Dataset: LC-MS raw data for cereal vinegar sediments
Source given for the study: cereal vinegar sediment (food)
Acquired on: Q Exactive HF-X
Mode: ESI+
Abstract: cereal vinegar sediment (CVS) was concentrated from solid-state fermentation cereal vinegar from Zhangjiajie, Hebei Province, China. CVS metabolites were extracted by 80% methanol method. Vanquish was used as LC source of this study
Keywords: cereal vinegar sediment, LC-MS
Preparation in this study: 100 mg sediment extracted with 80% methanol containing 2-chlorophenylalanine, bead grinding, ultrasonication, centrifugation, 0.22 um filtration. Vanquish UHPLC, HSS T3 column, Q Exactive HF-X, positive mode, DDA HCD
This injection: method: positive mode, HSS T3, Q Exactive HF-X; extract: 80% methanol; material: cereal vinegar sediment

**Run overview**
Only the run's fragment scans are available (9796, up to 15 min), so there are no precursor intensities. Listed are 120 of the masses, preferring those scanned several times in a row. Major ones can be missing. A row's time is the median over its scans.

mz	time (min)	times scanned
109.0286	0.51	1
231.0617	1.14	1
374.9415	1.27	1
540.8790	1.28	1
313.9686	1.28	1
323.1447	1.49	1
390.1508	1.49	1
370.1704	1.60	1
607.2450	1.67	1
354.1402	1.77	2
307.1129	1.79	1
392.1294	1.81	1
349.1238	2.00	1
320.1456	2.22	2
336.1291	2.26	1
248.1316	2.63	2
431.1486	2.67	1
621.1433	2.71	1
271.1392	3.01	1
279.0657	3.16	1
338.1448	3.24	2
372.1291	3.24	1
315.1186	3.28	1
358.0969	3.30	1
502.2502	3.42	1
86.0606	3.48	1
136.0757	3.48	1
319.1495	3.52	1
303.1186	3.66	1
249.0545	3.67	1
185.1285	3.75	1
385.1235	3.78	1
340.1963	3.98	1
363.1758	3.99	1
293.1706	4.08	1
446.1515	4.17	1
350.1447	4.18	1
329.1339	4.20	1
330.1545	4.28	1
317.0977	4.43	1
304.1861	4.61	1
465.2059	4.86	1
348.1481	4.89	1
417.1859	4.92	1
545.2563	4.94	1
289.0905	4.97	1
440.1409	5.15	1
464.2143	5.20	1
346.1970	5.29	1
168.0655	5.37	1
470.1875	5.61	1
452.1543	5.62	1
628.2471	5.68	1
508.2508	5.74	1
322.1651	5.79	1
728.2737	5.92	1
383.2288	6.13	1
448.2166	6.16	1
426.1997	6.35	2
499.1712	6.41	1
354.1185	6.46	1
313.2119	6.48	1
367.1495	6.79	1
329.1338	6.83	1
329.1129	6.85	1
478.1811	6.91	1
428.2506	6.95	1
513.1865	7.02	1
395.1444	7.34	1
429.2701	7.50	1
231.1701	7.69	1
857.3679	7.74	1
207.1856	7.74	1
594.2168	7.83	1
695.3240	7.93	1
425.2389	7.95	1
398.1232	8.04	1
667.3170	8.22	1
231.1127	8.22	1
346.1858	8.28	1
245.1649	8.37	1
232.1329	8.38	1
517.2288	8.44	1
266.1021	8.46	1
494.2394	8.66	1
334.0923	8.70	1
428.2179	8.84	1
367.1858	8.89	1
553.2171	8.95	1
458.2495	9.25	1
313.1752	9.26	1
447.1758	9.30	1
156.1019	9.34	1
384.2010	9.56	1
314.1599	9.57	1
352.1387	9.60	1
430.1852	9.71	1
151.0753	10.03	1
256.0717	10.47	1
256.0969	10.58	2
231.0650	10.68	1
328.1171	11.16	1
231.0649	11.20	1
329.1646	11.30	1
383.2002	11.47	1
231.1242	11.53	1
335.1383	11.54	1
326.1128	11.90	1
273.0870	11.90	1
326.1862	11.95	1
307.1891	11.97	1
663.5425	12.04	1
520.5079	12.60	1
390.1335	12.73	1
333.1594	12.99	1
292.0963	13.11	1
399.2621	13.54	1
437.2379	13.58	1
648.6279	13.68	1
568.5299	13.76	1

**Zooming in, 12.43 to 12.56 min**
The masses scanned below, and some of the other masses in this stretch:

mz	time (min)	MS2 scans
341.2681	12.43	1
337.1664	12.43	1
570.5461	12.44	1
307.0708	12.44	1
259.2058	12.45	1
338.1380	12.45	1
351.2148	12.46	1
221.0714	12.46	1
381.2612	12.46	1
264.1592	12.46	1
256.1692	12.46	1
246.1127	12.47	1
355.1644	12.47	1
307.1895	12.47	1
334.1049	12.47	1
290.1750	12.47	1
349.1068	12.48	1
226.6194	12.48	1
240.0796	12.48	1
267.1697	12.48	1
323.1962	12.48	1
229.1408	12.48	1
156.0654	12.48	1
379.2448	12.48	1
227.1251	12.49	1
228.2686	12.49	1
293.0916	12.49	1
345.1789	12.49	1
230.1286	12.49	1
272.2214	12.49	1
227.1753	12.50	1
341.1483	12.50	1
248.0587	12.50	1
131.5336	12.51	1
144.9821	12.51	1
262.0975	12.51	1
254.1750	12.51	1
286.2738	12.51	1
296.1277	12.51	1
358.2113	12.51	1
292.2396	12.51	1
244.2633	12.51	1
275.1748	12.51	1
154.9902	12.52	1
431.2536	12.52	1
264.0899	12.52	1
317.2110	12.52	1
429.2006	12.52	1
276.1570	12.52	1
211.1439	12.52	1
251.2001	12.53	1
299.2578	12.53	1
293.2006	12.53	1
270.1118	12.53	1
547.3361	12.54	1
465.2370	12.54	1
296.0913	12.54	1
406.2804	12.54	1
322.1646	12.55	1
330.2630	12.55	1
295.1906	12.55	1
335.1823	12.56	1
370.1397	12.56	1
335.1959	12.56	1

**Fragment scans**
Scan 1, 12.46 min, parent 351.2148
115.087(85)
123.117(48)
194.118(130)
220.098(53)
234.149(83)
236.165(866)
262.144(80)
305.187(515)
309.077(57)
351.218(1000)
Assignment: Fragments with one fitting formula: 123.117 C9H15+, 115.087 C5H11N2O+.

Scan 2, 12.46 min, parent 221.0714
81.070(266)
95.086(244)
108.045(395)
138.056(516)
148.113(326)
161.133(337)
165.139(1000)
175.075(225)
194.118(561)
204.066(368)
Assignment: Fragments with one fitting formula: 95.086 C7H11+, 81.070 C6H9+.

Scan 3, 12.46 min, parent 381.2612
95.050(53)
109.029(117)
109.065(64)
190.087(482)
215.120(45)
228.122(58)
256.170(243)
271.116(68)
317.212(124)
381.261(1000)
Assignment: Fragments with one fitting formula: 109.065 C7H9O+, 109.029 C6H5O2+, 95.050 C6H7O+.

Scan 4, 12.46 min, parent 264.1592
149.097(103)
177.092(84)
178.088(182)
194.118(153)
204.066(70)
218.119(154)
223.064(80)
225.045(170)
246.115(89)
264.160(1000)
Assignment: Ion formula C15H22NO3+; adduct and structure open.
Annotated peaks:
149.097: C10H13O+
177.092: C11H13O2+ loss of C4H9NO
178.088: C10H12NO2+ loss of C5H10O
194.118: C11H16NO2+ loss of C4H6O
218.119: C13H16NO2+ loss of C2H6O
264.160: C15H22NO3+ (precursor)

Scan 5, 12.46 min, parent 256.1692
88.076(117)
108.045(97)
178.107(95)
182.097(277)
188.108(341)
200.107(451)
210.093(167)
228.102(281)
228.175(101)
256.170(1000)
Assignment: Ion formula probably C17H22NO+.
Annotated peaks:
88.076: C4H10NO+
108.045: C6H6NO+
182.097: C13H12N+ loss of C4H10O
188.108: C12H14NO+ loss of C5H8
200.107: C13H14NO+ loss of C4H8
228.175: C16H22N+ loss of CO
256.170: C17H22NO+ (precursor)

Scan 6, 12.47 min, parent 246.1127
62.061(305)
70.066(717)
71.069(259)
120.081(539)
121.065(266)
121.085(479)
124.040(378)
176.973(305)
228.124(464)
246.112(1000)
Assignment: Ion formula probably C14H16NO3+.
Annotated peaks:
62.061: C2H8NO+
70.066: C4H8N+
120.081: C8H10N+
121.065: C8H9O+
124.040: C6H6NO2+
246.112: C14H16NO3+ (precursor)

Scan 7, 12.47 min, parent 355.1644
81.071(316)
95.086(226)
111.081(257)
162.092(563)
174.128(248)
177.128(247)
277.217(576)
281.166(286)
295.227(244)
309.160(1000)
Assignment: Ion formula probably C20H23N2O4+.
Annotated peaks:
81.071: C6H9+
95.086: C7H11+
111.081: C7H11O+
162.092: C10H12NO+
174.128: C12H16N+
177.128: C12H17O+
281.166: C18H21N2O+ loss of C2H2O3
309.160: C19H21N2O2+ loss of CH2O2

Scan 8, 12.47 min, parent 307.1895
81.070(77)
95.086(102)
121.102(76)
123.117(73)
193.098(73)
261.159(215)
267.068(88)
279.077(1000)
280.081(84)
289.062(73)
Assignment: Fragments with one fitting formula: 123.117 C9H15+, 121.102 C9H13+, 95.086 C7H11+, 81.070 C6H9+.

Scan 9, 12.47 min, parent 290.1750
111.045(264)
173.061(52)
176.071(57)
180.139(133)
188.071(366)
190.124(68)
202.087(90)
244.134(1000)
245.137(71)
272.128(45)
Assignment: Ion formula C17H24NO3+; adduct and structure open.
Annotated peaks:
111.045: C6H7O2+
173.061: C11H9O2+
176.071: C10H10NO2+
180.139: C11H18NO+
188.071: C11H10NO2+
190.124: C12H16NO+
202.087: C12H12NO2+ loss of C5H12O
244.134: C15H18NO2+ loss of C2H6O

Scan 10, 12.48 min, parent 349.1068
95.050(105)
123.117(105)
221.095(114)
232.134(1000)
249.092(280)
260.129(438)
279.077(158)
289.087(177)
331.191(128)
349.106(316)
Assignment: Precursor loses C2H4O2 to 289.087. Fragments with one fitting formula: 123.117 C9H15+, 95.050 C6H7O+.

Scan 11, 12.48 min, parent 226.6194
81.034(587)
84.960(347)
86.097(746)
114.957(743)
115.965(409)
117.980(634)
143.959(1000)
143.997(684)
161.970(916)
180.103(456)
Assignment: Unassigned.

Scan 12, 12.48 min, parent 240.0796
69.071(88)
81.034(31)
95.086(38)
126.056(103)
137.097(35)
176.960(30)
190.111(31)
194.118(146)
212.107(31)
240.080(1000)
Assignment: Fragments with one fitting formula: 137.097 C9H13O+, 126.056 C6H8NO2+, 95.086 C7H11+, 81.034 C5H5O+, 69.071 C5H9+.

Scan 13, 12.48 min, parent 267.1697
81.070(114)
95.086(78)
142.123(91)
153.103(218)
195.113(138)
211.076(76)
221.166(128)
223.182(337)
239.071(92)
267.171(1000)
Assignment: Ion formula probably C14H23N2O3+. A better scan would help confirm this.
Annotated peaks:
81.070: C6H9+
95.086: C7H11+
142.123: C8H16NO+
153.103: C8H13N2O+
195.113: C10H15N2O2+ loss of C4H8O
221.166: C13H21N2O+ loss of CH2O2
223.182: C13H23N2O+ loss of CO2
267.171: C14H23N2O3+ (precursor)

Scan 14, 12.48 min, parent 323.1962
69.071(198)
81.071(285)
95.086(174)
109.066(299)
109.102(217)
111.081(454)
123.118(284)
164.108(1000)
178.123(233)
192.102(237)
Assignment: Ion formula probably C17H27N2O4+.
Annotated peaks:
69.071: C5H9+
81.071: C6H9+
95.086: C7H11+
109.066: C7H9O+
109.102: C8H13+
111.081: C7H11O+
123.118: C9H15+
164.108: C10H14NO+
178.123: C11H16NO+
192.102: C11H14NO2+

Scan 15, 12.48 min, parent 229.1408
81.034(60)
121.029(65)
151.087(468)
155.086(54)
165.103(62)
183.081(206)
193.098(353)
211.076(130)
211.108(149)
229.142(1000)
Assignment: Unassigned.

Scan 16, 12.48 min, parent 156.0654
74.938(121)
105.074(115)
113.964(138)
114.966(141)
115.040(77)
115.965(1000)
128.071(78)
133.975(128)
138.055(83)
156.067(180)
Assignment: Ion formula probably C7H10NO3+. The call may need more than this one scan. Much of the strong signal is not assigned to this ion.

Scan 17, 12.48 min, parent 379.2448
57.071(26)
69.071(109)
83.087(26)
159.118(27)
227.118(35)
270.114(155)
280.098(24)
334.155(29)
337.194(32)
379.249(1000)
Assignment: Fragments with one fitting formula: 159.118 C12H15+, 69.071 C5H9+.

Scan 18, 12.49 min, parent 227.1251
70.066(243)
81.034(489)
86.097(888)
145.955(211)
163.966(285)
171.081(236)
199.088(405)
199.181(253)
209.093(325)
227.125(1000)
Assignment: No confident match or formula.

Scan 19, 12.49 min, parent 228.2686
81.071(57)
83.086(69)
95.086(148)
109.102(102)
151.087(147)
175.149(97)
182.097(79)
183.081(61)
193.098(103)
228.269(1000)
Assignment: Ion formula probably C15H34N+. A better scan would help confirm this.

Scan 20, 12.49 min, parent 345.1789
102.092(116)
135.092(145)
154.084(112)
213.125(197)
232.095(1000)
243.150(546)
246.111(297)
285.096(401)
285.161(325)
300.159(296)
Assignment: Precursor loses CH3NO to 300.159. Fragments with one fitting formula: 135.092 C8H11N2+, 102.092 C5H12NO+.

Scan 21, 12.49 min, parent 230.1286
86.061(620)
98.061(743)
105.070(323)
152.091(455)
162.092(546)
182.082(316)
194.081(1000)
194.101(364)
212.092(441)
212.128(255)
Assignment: Fragments with one fitting formula: 105.070 C8H9+, 98.061 C5H8NO+, 86.061 C4H8NO+.

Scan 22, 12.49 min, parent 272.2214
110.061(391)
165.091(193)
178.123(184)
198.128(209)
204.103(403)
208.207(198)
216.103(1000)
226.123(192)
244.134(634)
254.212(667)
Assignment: C15H30NO3+; most likely C15H29NO3 as [M+H]+. No structure assigned.

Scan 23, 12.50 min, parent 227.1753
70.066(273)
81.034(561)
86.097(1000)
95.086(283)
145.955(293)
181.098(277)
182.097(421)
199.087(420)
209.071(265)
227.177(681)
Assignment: Ion formula probably C12H23N2O2+. Class: Carboxylic acids and derivatives.
Annotated peaks:
70.066: C4H8N+
81.034: C5H5O+
86.097: C5H12N+
95.086: C7H11+
227.177: C12H23N2O2+ (precursor)
Ranked candidates for C12H22N2O2 [M+H]+:
13% Cyclo-(Leu-Ile), CCC(C)C1N=C(O)C(CC(C)C)N=C1O
9% Cyclo(L-leucyl-leucyl), CC(C)CC1NC(=O)C(CC(C)C)NC1=O
78% none of these

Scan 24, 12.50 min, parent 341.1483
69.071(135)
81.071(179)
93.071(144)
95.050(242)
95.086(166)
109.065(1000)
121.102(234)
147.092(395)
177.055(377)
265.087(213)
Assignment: Fragments with one fitting formula: 147.092 C9H11N2+, 121.102 C9H13+, 109.065 C7H9O+, 95.086 C7H11+, 95.050 C6H7O+, 93.071 C7H9+, 81.071 C6H9+, 69.071 C5H9+. Candidate ion formulas, none certain: C19H21N2O4+, score 0.37.

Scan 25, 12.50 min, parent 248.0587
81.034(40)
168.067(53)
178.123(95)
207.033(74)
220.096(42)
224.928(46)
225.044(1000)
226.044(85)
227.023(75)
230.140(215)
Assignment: Likely siloxane background ion.

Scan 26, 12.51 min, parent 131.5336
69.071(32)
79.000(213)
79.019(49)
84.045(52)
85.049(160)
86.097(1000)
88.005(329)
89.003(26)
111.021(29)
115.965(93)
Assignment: No confident match or formula.

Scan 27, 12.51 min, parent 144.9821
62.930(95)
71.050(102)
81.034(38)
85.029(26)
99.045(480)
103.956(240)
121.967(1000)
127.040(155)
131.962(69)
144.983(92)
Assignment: Likely inorganic or metal-containing ion.

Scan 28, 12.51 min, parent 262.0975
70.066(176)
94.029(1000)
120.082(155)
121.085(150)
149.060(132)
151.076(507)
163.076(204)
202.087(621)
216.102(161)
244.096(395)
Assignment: Fragments with one fitting formula: 120.082 C8H10N+, 94.029 C5H4NO+, 70.066 C4H8N+. Possible markers: 120.082 (phenylalanine immonium), 70.066 (proline immonium).

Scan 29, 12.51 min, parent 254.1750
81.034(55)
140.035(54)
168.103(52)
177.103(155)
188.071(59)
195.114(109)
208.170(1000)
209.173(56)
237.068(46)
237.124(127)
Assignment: Ion formula C14H24NO3+; adduct and structure open.
Annotated peaks:
81.034: C5H5O+
140.035: C6H6NO3+
168.103: C9H14NO2+ loss of C5H10O
208.170: C13H22NO+ loss of CH2O2

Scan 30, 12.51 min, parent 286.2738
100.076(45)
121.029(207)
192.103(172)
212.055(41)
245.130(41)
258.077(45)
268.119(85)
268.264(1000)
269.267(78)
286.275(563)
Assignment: C17H36NO2+; most likely C17H35NO2 as [M+H]+. No structure assigned.
Annotated peaks:
100.076: C5H10NO+
268.264: C17H34NO+ loss of H2O
286.275: C17H36NO2+ (precursor)

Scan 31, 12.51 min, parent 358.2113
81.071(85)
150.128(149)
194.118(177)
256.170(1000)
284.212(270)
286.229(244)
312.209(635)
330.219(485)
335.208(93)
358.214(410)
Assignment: Precursor loses CO to 330.219, CH2O2 to 312.209, C2H2O3 to 284.212. Candidate ion formulas, none certain: C20H28N3O3+, score 0.73. The first would be C20H27N3O3 as [M+H]+. Under C20H28N3O3+: assigned product ions: 330.219 C19H28N3O2+, 312.209 C19H26N3O+, 286.229 C18H28N3+, 256.170 C17H22NO+, 194.118 C11H16NO2+, 150.128 C10H16N+, 81.071 C6H9+.

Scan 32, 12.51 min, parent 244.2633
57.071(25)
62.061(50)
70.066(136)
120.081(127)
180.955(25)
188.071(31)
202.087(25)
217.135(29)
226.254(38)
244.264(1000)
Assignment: C15H34NO+; most likely C15H33NO as [M+H]+. No structure assigned.

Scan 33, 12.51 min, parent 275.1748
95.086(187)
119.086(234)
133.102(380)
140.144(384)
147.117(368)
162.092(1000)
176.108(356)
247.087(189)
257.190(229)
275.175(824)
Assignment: Ion formula probably C16H23N2O2+.
Annotated peaks:
95.086: C7H11+
119.086: C9H11+
133.102: C10H13+
140.144: C9H18N+
147.117: C11H15+
162.092: C10H12NO+
176.108: C11H14NO+ loss of C5H9NO
275.175: C16H23N2O2+ (precursor)

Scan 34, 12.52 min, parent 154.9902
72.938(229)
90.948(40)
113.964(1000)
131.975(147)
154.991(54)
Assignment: Likely inorganic or metal-containing ion.

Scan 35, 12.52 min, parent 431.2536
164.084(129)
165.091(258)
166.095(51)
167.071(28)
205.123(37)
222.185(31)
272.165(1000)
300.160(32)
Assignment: Candidate ion formulas, none certain: C24H35N2O5+, score 0.57. The first would be C24H34N2O5 as [M+H]+. Under C24H35N2O5+: assigned product ions: 272.165 C17H22NO2+, 165.091 C10H13O2+.

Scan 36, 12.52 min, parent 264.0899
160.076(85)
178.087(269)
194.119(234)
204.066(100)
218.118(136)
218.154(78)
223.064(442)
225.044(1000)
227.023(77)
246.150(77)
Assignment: Likely siloxane background ion.

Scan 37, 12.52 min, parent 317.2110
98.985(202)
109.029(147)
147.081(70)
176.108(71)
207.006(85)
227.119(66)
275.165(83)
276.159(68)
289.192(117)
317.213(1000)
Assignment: C20H29O3+; most likely C20H28O3 as [M+H]+. No structure assigned.

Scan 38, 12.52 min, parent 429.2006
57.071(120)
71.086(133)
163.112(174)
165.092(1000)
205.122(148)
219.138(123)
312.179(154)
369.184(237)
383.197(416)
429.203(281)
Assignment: Ion formula probably C23H29N2O6+.
Annotated peaks:
57.071: C4H9+
71.086: C5H11+
163.112: C11H15O+
165.092: C10H13O2+
205.122: C13H17O2+
219.138: C14H19O2+
369.184: C21H25N2O4+ loss of C2H4O2
383.197: C22H27N2O4+ loss of CH2O2
429.203: C23H29N2O6+ (precursor)

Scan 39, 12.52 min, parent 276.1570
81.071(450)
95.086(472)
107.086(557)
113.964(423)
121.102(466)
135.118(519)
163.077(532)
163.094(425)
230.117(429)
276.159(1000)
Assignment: Ion formula C14H23NNaO3+; adduct and structure open. This ion alone may not settle the call.
Annotated peaks:
81.071: C6H9+
95.086: C7H11+
107.086: C8H11+
121.102: C9H13+
135.118: C10H15+
163.077: C10H11O2+
276.159: C14H23NNaO3+ (precursor)

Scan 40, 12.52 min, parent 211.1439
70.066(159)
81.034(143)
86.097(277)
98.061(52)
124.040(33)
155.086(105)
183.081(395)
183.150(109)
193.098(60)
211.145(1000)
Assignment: C11H19N2O2+; most likely C11H18N2O2 as [M+H]+. No structure assigned. Class: Carboxylic acids and derivatives.
Annotated peaks:
70.066: C4H8N+
81.034: C5H5O+
86.097: C5H12N+
98.061: C5H8NO+
124.040: C6H6NO2+ loss of C5H13N
183.150: C10H19N2O+ loss of CO
211.145: C11H19N2O2+ (precursor)
Ranked candidates for C11H18N2O2 [M+H]+:
12% Cyclo(proline-leucine), CC(C)CC1NC(=O)C2CCCN2C1=O
88% none of these

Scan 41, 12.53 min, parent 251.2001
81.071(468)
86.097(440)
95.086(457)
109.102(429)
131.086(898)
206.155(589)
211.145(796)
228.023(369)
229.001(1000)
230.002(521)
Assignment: Fragments with one fitting formula: 109.102 C8H13+, 95.086 C7H11+, 86.097 C5H12N+, 81.071 C6H9+. Possible markers: 86.097 (leucine or isoleucine immonium).

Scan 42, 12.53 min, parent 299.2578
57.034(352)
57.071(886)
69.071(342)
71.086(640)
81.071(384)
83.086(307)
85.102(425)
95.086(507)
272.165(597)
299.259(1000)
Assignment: A weak lead: MG 15:0, C18H36O4, [M+H-H2O]+.
Annotated peaks:
57.034: C3H5O+
57.071: C4H9+
69.071: C5H9+
71.086: C5H11+
81.071: C6H9+
83.086: C6H11+
85.102: C6H13+
95.086: C7H11+
299.259: C18H35O3+ (precursor)

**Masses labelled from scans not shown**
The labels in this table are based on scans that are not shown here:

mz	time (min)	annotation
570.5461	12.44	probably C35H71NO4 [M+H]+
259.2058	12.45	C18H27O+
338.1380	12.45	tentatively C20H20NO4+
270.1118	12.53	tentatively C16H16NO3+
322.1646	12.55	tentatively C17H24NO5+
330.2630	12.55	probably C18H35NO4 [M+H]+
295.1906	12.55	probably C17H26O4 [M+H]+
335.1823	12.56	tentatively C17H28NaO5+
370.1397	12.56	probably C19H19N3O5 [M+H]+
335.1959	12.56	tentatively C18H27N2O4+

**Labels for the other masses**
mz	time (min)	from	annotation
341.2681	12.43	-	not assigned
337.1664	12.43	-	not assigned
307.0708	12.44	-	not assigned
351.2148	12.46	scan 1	not assigned
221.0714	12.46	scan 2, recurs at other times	not assigned (perhaps background, or a peak's tail)
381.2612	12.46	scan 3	not assigned
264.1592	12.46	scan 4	C15H22NO3+
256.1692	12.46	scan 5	tentatively C17H22NO+
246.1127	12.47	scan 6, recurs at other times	tentatively C14H16NO3+ (perhaps background, or a peak's tail)
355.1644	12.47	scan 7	tentatively C20H23N2O4+
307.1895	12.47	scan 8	not assigned
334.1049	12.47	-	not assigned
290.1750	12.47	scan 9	C17H24NO3+
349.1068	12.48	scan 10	not assigned
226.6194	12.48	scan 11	not assigned
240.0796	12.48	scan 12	not assigned
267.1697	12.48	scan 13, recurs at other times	tentatively C14H23N2O3+ (perhaps background, or a peak's tail)
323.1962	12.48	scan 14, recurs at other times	tentatively C17H27N2O4+ (perhaps background, or a peak's tail)
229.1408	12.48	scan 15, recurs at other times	not assigned (perhaps background, or a peak's tail)
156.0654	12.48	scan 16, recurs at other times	tentatively C7H10NO3+ (the spectrum may be mixed) (perhaps background, or a peak's tail)
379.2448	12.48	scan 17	not assigned
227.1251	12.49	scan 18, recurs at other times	not assigned (perhaps background, or a peak's tail)
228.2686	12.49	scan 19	tentatively C15H34N+
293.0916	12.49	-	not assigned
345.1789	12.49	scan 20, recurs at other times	not assigned (perhaps background, or a peak's tail)
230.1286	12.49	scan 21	not assigned
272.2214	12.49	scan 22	probably C15H29NO3 [M+H]+
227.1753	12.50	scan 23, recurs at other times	tentatively C12H23N2O2+ (perhaps background, or a peak's tail)
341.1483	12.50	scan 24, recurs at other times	not assigned (perhaps background, or a peak's tail)
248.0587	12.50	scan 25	probably a siloxane background ion
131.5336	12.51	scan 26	not assigned
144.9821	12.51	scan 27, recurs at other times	probably an inorganic or metal-containing ion (perhaps background, or a peak's tail)
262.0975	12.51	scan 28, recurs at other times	not assigned (perhaps background, or a peak's tail)
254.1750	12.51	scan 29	C14H24NO3+
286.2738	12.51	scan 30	probably C17H35NO2 [M+H]+
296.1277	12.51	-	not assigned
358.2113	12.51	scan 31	not assigned
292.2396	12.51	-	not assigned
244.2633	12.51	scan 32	probably C15H33NO [M+H]+
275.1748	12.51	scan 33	tentatively C16H23N2O2+
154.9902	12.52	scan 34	probably an inorganic or metal-containing ion
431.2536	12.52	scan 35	not assigned
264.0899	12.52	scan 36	probably a siloxane background ion
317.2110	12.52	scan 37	probably C20H28O3 [M+H]+
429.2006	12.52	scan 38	tentatively C23H29N2O6+
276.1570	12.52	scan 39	probably C14H23NNaO3+
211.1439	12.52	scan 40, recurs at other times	probably C11H18N2O2 [M+H]+ (perhaps background, or a peak's tail)
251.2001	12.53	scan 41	not assigned
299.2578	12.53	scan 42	tentatively MG 15:0, C18H36O4 [M+H-H2O]+
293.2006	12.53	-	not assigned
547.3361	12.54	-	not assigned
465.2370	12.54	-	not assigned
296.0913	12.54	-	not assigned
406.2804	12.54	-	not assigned